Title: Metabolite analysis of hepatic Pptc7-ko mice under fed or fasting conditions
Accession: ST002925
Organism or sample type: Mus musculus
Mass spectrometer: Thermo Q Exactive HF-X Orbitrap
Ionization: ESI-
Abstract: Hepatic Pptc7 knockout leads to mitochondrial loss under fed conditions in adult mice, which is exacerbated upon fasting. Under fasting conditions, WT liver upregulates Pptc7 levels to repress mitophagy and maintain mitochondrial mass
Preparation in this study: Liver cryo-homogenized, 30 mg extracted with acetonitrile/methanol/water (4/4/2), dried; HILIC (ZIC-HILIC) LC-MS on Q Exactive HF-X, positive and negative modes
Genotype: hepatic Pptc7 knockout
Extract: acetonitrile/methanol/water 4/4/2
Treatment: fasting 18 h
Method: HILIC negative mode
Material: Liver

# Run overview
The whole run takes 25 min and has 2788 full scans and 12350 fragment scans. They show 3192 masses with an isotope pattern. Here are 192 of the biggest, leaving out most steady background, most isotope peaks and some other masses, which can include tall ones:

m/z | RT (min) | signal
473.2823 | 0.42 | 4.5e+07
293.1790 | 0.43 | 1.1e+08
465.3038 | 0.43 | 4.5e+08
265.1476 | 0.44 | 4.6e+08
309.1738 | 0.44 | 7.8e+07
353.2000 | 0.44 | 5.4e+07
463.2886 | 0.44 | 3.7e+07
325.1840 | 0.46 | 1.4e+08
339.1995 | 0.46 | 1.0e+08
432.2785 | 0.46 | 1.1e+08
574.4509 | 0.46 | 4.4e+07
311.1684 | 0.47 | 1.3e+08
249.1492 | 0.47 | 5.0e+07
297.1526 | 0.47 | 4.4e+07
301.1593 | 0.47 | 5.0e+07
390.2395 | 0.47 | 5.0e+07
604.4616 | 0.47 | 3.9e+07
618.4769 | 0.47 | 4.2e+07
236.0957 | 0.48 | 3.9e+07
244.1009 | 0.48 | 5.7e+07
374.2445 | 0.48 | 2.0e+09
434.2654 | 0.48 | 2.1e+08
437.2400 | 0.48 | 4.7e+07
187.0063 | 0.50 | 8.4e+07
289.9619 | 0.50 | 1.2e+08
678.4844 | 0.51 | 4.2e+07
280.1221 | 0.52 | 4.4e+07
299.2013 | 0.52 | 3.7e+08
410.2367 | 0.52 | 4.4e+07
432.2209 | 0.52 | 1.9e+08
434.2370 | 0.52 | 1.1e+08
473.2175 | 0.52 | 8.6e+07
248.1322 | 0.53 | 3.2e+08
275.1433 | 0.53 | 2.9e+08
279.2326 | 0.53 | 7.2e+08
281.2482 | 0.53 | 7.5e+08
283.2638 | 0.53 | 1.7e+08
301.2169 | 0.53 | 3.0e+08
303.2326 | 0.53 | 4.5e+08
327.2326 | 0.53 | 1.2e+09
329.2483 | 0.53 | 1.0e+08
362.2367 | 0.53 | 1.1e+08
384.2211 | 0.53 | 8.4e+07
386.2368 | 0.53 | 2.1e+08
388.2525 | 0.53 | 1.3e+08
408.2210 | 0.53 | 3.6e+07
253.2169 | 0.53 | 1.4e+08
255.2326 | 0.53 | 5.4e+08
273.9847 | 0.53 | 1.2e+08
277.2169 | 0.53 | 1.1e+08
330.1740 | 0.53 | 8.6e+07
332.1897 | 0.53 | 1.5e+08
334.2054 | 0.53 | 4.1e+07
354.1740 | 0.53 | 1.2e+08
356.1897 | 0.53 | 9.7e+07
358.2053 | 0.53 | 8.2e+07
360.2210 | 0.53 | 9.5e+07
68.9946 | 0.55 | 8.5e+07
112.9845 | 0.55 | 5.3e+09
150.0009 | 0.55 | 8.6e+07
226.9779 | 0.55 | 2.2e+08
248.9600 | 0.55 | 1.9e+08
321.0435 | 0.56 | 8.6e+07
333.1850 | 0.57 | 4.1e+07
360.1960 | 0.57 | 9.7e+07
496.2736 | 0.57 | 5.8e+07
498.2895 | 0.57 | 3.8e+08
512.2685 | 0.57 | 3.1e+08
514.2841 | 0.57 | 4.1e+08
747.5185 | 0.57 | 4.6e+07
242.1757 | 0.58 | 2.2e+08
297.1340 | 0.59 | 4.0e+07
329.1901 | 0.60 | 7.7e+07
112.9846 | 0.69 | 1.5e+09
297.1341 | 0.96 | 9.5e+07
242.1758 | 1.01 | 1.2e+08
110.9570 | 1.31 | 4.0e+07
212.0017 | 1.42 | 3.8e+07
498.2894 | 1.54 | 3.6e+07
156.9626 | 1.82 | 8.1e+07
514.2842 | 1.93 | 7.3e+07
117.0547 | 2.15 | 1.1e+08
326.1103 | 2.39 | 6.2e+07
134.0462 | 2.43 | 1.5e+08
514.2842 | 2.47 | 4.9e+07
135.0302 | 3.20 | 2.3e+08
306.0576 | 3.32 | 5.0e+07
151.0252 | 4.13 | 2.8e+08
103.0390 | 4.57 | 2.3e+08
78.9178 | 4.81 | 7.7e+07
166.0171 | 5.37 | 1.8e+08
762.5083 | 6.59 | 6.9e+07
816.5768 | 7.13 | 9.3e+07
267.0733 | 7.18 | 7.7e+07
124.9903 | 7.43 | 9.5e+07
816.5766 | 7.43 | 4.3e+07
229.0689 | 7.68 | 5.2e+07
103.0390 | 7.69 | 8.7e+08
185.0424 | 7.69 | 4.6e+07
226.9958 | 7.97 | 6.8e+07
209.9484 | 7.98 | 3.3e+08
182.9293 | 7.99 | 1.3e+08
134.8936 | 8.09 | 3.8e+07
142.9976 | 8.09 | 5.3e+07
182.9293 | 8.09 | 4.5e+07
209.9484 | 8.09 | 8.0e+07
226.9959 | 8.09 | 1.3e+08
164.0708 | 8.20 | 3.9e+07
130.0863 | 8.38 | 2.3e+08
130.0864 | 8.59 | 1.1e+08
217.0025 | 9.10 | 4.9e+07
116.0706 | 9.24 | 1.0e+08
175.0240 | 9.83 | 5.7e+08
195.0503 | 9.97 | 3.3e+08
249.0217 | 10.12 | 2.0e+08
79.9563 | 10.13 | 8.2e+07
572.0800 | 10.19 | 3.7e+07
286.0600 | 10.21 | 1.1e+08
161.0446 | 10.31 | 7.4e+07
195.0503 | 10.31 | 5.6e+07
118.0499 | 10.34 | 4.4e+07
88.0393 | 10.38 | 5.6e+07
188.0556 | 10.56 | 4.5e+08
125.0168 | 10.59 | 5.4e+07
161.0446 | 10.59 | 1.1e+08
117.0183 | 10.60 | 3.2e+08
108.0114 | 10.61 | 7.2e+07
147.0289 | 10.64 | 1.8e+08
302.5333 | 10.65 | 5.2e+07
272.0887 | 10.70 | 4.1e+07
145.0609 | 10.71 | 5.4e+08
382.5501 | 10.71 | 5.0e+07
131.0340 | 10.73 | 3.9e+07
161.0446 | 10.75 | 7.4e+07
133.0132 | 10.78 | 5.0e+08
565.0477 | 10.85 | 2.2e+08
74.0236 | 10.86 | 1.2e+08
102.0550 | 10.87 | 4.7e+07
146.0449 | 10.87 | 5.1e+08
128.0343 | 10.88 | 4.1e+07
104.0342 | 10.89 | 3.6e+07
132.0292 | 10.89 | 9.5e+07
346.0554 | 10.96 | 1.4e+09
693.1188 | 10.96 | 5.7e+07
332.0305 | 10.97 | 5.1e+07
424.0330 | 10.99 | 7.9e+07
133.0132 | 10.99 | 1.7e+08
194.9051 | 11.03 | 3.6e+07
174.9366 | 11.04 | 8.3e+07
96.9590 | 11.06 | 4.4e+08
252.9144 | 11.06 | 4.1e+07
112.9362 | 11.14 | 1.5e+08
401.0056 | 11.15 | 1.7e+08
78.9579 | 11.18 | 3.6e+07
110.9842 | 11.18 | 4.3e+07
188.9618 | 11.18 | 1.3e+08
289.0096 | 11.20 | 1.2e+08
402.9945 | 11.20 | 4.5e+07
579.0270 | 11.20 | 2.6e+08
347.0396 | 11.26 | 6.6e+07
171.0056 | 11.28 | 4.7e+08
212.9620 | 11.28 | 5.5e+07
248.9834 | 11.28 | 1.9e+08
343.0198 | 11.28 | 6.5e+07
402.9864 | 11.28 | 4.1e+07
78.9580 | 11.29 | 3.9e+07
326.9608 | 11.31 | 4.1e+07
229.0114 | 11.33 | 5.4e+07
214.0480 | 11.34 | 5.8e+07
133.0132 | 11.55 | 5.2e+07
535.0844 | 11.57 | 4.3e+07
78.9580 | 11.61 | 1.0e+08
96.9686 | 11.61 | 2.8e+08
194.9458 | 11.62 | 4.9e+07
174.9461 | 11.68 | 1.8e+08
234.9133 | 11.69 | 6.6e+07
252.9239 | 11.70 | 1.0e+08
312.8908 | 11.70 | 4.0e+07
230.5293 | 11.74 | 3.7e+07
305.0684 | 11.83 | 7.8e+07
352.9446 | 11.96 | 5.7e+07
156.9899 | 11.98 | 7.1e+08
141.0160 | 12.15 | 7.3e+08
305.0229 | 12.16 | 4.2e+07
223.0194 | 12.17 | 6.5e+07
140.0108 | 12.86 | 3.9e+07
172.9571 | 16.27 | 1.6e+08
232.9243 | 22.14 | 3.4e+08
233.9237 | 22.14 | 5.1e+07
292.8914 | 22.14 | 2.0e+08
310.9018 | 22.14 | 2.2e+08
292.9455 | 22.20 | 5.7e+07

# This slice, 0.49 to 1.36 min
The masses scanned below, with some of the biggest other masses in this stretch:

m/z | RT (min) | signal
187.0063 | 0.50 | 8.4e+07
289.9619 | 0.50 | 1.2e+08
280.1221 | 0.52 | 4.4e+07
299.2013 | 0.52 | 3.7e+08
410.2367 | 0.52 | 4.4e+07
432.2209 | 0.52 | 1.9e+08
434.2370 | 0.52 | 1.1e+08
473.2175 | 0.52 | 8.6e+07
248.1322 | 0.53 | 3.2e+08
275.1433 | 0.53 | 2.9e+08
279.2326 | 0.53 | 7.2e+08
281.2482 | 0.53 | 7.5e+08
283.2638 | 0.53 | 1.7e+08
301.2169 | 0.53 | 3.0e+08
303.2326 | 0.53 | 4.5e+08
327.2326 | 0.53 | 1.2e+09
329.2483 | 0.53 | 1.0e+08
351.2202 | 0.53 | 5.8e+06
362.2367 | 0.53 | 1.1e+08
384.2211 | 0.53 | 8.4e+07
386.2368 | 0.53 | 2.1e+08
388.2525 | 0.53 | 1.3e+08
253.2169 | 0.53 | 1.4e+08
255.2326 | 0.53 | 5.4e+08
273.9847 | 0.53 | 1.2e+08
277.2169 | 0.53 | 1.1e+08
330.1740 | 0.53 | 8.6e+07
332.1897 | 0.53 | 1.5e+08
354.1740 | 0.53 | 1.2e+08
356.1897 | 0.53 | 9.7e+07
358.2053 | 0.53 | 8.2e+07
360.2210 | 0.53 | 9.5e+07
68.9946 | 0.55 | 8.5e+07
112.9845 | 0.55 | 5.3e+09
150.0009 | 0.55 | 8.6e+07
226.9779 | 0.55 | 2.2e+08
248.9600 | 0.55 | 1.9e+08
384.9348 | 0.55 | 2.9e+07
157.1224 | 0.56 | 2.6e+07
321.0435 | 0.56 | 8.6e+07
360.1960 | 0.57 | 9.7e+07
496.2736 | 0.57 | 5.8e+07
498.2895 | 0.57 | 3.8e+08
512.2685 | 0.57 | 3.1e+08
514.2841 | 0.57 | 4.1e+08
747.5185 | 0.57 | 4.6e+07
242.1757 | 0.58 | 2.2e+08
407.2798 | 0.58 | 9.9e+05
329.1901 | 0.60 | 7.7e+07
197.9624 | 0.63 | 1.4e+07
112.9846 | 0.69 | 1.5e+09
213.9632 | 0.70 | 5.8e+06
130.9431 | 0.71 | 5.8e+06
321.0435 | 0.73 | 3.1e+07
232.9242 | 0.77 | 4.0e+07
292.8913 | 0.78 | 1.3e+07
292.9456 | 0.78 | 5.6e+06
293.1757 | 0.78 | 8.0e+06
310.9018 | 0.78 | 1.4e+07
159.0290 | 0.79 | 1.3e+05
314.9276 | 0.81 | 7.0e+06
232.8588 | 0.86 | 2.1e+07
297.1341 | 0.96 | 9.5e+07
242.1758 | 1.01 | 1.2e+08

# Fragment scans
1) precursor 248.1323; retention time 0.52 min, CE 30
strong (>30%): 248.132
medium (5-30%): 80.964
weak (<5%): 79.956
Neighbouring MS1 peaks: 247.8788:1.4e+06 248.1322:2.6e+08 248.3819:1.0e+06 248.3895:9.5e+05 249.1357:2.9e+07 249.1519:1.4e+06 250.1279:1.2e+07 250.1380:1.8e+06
C11H22NO3S-; most likely C11H23NO3S as [M-H]-. No structure assigned. Estimated probability 0.78. Class: Organic sulfonic acids and derivatives.
Peak assignments:
- 80.964 = HO3S- (loss of C11H21N)
- 248.132 = precursor

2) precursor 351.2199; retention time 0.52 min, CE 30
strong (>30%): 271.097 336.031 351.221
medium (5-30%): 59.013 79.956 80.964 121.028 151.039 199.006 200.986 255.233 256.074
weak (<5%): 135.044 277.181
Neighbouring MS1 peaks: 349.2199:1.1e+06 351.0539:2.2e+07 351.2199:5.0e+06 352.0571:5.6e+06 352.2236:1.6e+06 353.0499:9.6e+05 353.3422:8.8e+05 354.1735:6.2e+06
Best ion formula, uncertain: C17H35O5S-. This ion alone may not settle the call. The spectrum may be mixed.

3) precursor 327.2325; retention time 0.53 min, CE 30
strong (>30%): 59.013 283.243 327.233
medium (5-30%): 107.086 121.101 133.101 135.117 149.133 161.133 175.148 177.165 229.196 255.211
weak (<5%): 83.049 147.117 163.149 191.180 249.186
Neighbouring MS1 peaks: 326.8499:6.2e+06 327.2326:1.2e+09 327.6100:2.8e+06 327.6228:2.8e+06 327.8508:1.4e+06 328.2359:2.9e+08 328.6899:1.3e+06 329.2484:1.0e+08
[M-H]- of FA 22:6, C22H32O2; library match, given at the level the spectrum supports.
Peak assignments:
- 59.013 = C2H3O2-
- 83.049 = C5H7O-
- 107.086 = C8H11-
- 121.101 = C9H13-
- 133.101 = C10H13- (loss of C12H18O2)
- 135.117 = C10H15- (loss of C12H16O2)
- 147.117 = C11H15- (loss of C11H16O2)
- 149.133 = C11H17- (loss of C11H14O2)
- 161.133 = C12H17- (loss of C10H14O2)
- 163.149 = C12H19- (loss of C10H12O2)
- 175.148 = C13H19- (loss of C9H12O2)
- 177.165 = C13H21- (loss of C9H10O2)
- 191.180 = C14H23- (loss of C8H8O2)
- 229.196 = C17H25- (loss of C5H6O2)
- 255.211 = C19H27- (loss of C3H4O2)
- 283.243 = C21H31- (loss of CO2)
- 327.233 = precursor

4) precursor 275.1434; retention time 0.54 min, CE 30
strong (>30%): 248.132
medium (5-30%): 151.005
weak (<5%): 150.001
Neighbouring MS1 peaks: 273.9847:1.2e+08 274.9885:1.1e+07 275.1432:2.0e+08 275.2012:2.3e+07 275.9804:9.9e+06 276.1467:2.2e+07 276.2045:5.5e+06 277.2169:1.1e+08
Ranked ion formulas (unconfirmed): C12H23N2O3S- 0.80. The first would be C12H24N2O3S as [M-H]-. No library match.

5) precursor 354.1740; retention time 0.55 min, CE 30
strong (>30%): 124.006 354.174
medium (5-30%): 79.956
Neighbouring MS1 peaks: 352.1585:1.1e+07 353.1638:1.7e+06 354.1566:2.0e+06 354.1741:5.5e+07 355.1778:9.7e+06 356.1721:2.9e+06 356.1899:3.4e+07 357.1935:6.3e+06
Ranked ion formulas (unconfirmed): C18H28NO4S- 0.86. The first would be C18H29NO4S as [M-H]-. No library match.

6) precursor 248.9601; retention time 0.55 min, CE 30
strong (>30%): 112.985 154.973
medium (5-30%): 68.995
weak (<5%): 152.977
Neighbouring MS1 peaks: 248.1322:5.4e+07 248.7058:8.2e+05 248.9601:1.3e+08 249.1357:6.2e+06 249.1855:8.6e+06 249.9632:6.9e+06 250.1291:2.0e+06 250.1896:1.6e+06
Likely inorganic or metal-containing ion. Estimated probability 0.80.

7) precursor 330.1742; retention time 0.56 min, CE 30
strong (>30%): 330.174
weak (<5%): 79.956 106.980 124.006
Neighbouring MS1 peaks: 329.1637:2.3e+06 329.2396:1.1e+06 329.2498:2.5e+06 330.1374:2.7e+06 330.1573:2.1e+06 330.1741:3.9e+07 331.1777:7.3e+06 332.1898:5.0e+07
A weak lead: FA 14:2 amide of taurine, C16H29NO4S, [M-H]-. Estimated probability 0.71.
Peak assignments:
- 106.980 = C2H3O3S-
- 124.006 = C2H6NO3S-
- 330.174 = precursor

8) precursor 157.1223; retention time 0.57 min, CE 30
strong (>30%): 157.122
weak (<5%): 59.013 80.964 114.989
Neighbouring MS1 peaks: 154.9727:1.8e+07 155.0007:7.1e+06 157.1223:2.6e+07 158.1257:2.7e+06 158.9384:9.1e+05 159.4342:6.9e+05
C9H17O2-; most likely C9H18O2 as [M-H]-. No structure assigned.

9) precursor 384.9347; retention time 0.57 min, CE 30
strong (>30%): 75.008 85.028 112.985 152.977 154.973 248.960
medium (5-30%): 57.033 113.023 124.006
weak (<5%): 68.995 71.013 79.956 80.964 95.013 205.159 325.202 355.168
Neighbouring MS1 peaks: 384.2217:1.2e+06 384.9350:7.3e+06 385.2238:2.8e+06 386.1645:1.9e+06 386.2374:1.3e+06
Likely metal adduct ion. Estimated probability 0.51.

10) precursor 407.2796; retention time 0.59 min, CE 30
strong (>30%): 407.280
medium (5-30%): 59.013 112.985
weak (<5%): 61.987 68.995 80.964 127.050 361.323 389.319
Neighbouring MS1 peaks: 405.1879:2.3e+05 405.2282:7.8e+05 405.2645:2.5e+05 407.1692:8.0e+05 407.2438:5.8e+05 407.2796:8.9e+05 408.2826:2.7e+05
The ion is C24H39O5-. A better scan would help confirm this. Estimated probability 0.95. The spectrum may be mixed.
Peak assignments:
- 59.013 = C2H3O2-
- 407.280 = precursor

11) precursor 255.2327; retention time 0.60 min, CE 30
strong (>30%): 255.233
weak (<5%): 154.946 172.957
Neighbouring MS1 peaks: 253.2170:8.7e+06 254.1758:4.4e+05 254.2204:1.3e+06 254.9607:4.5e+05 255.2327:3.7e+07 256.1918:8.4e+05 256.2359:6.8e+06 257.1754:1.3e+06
C16H31O2-; most likely C16H32O2 as [M-H]-. No structure assigned.

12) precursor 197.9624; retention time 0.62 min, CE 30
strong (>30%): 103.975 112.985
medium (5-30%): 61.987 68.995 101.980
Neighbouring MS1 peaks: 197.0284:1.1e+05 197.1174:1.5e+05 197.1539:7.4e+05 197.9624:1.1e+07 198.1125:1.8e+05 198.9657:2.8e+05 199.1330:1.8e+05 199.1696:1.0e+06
Likely inorganic or metal-containing ion. Estimated probability 0.80.

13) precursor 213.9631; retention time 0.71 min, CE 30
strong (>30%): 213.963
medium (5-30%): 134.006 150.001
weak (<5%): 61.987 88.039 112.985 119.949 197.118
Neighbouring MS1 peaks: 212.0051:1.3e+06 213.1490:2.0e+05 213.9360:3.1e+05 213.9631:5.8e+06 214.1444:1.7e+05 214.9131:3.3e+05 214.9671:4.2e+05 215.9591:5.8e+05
Tentatively 2-Benzothiazolesulfonic acid, O=S(=O)(O)c1nc2ccccc2s1 (C7H5NO3S2, [M-H]-). Estimated probability 0.61.
Chance of each structure for C7H5NO3S2 [M-H]-:
- 61% 2-Benzothiazolesulfonic acid, O=S(=O)(O)c1nc2ccccc2s1
- 39% none of these
Peak assignments:
- 134.006 = C7H4NS- (loss of SO3)
- 150.001 = C7H4NOS- (loss of O2S)
- 213.963 = precursor

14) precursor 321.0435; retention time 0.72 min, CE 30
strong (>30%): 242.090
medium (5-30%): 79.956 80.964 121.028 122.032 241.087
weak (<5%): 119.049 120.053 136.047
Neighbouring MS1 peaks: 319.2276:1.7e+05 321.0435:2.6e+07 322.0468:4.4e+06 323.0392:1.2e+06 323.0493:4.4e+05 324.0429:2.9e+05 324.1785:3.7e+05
C15H13O6S-; most likely C15H14O6S as [M-H]-. No structure assigned. Much of the strong signal is not assigned to this ion.

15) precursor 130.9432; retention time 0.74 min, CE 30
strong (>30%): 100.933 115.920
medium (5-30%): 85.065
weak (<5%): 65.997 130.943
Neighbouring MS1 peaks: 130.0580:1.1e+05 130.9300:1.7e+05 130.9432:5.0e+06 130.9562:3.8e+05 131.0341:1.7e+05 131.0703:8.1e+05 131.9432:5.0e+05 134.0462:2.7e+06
Likely inorganic or metal-containing ion. Estimated probability 0.80.

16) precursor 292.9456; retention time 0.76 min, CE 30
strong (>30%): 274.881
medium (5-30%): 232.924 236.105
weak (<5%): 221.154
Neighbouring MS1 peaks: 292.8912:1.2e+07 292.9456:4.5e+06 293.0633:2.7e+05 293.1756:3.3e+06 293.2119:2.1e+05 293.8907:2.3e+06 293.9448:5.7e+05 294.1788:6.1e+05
Likely inorganic or metal-containing ion. Estimated probability 0.80. The spectrum may be mixed.

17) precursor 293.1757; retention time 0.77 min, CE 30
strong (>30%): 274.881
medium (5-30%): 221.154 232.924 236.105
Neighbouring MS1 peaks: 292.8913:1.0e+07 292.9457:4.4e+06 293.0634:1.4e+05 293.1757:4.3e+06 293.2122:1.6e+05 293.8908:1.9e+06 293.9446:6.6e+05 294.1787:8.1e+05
Best ion formula, uncertain: C17H25O4-. This spectrum alone may not be enough to confirm it. Much of the strong signal is not assigned to this ion. The spectrum may be mixed.

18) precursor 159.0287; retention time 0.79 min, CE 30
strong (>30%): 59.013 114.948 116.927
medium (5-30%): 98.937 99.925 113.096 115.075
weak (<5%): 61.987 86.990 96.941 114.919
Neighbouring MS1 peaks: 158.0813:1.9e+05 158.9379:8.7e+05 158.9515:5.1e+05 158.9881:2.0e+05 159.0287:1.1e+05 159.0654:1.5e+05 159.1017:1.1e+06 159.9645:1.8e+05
The ion is C6H7O5-. The spectrum may be mixed.

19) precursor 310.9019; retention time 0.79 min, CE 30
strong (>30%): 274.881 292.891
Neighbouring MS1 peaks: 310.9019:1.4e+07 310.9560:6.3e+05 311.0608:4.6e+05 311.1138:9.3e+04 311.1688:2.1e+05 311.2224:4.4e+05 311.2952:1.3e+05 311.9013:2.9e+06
Ranked ion formulas (unconfirmed): C5H5Cl2O9S- 0.11. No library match.

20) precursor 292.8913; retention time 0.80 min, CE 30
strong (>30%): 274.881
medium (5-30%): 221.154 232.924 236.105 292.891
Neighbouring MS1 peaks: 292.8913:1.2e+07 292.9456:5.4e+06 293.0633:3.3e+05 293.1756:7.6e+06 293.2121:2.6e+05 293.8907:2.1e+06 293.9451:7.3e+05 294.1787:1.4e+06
Best ion formula, uncertain: C5H3Cl2O8S-. Estimated probability 0.70. The spectrum may be mixed.
Peak assignments:
- 232.924 = C4H3Cl2O7- (loss of COS)
- 274.881 = C5HCl2O7S- (loss of H2O)
- 292.891 = precursor

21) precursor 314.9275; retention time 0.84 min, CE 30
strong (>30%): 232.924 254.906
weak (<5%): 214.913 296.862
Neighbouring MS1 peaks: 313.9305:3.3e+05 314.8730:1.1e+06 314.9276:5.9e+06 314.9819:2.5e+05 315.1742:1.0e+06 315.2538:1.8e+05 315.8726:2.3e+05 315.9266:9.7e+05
Likely inorganic or metal-containing ion. Estimated probability 0.80.

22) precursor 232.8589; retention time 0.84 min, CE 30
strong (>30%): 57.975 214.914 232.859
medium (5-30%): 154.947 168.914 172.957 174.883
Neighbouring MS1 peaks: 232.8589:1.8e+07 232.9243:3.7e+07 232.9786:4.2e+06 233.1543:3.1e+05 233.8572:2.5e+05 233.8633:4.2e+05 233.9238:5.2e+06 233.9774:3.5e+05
Likely inorganic or metal-containing ion. Estimated probability 0.80. The spectrum may be mixed.

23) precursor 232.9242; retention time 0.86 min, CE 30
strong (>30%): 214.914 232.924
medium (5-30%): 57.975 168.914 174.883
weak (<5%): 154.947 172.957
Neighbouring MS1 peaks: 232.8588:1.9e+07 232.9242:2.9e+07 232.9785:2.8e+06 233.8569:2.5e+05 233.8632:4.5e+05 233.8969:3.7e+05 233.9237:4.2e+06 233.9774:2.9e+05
Likely inorganic or metal-containing ion. A better scan would help confirm this. Estimated probability 0.78.

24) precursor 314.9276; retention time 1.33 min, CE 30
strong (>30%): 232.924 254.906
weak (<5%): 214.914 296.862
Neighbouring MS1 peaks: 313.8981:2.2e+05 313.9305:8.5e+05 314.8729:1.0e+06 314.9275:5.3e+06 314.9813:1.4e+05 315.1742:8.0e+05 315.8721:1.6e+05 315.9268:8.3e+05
Likely inorganic or metal-containing ion. Estimated probability 0.80.

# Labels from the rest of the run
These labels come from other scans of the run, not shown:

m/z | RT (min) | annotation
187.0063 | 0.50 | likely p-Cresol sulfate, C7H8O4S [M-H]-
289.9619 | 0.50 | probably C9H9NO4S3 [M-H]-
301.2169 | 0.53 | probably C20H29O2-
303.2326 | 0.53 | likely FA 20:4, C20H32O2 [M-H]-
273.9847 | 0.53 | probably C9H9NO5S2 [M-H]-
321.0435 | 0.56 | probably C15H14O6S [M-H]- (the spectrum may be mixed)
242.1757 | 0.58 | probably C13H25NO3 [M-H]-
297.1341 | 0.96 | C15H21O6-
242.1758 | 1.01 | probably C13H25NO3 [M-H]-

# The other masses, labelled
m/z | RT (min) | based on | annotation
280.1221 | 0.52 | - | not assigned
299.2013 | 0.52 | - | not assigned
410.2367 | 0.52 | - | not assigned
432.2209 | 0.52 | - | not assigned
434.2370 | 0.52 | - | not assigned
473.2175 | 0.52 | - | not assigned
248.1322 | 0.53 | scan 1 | probably C11H23NO3S [M-H]-
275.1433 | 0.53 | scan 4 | not assigned
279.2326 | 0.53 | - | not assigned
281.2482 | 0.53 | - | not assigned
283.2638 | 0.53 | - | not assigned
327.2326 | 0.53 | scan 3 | putatively FA 22:6, C22H32O2 [M-H]-
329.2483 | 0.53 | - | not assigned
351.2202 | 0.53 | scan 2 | tentatively C17H35O5S- (the spectrum may be mixed)
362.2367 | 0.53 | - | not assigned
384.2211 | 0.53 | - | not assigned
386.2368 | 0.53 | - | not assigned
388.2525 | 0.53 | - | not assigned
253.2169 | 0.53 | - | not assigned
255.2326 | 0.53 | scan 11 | probably C16H32O2 [M-H]-
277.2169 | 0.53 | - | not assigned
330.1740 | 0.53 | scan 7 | tentatively FA 14:2 amide of taurine, C16H29NO4S [M-H]-
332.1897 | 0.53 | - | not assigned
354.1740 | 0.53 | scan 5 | not assigned
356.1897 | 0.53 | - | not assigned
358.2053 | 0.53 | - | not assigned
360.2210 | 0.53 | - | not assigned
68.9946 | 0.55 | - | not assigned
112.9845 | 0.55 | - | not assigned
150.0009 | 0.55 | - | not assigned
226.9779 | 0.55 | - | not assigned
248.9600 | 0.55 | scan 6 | probably an inorganic or metal-containing ion
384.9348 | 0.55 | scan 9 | probably a metal adduct ion
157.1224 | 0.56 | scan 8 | probably C9H18O2 [M-H]-
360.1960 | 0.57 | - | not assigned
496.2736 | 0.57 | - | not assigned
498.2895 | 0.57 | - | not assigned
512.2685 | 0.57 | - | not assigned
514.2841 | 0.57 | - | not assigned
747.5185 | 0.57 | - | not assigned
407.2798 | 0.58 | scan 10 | probably C24H39O5- (the spectrum may be mixed)
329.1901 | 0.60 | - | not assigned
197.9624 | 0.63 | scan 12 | probably an inorganic or metal-containing ion
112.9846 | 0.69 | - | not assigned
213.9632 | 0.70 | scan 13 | tentatively 2-Benzothiazolesulfonic acid, C7H5NO3S2 [M-H]-, usually a lab contaminant
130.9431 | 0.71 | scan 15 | probably an inorganic or metal-containing ion
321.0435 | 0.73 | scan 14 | probably C15H14O6S [M-H]- (the spectrum may be mixed)
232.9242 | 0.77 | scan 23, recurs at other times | probably an inorganic or metal-containing ion (perhaps background, or a peak's tail)
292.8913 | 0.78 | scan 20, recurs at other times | tentatively C5H3Cl2O8S- (the spectrum may be mixed) (perhaps background, or a peak's tail)
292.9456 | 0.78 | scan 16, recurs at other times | probably an inorganic or metal-containing ion (perhaps background, or a peak's tail)
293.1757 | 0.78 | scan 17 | tentatively C17H25O4- (the spectrum may be mixed)
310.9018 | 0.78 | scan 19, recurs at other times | not assigned (perhaps background, or a peak's tail)
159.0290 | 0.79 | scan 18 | probably C6H7O5- (the spectrum may be mixed)
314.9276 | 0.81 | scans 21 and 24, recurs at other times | probably an inorganic or metal-containing ion (perhaps background, or a peak's tail)
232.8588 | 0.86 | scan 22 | probably an inorganic or metal-containing ion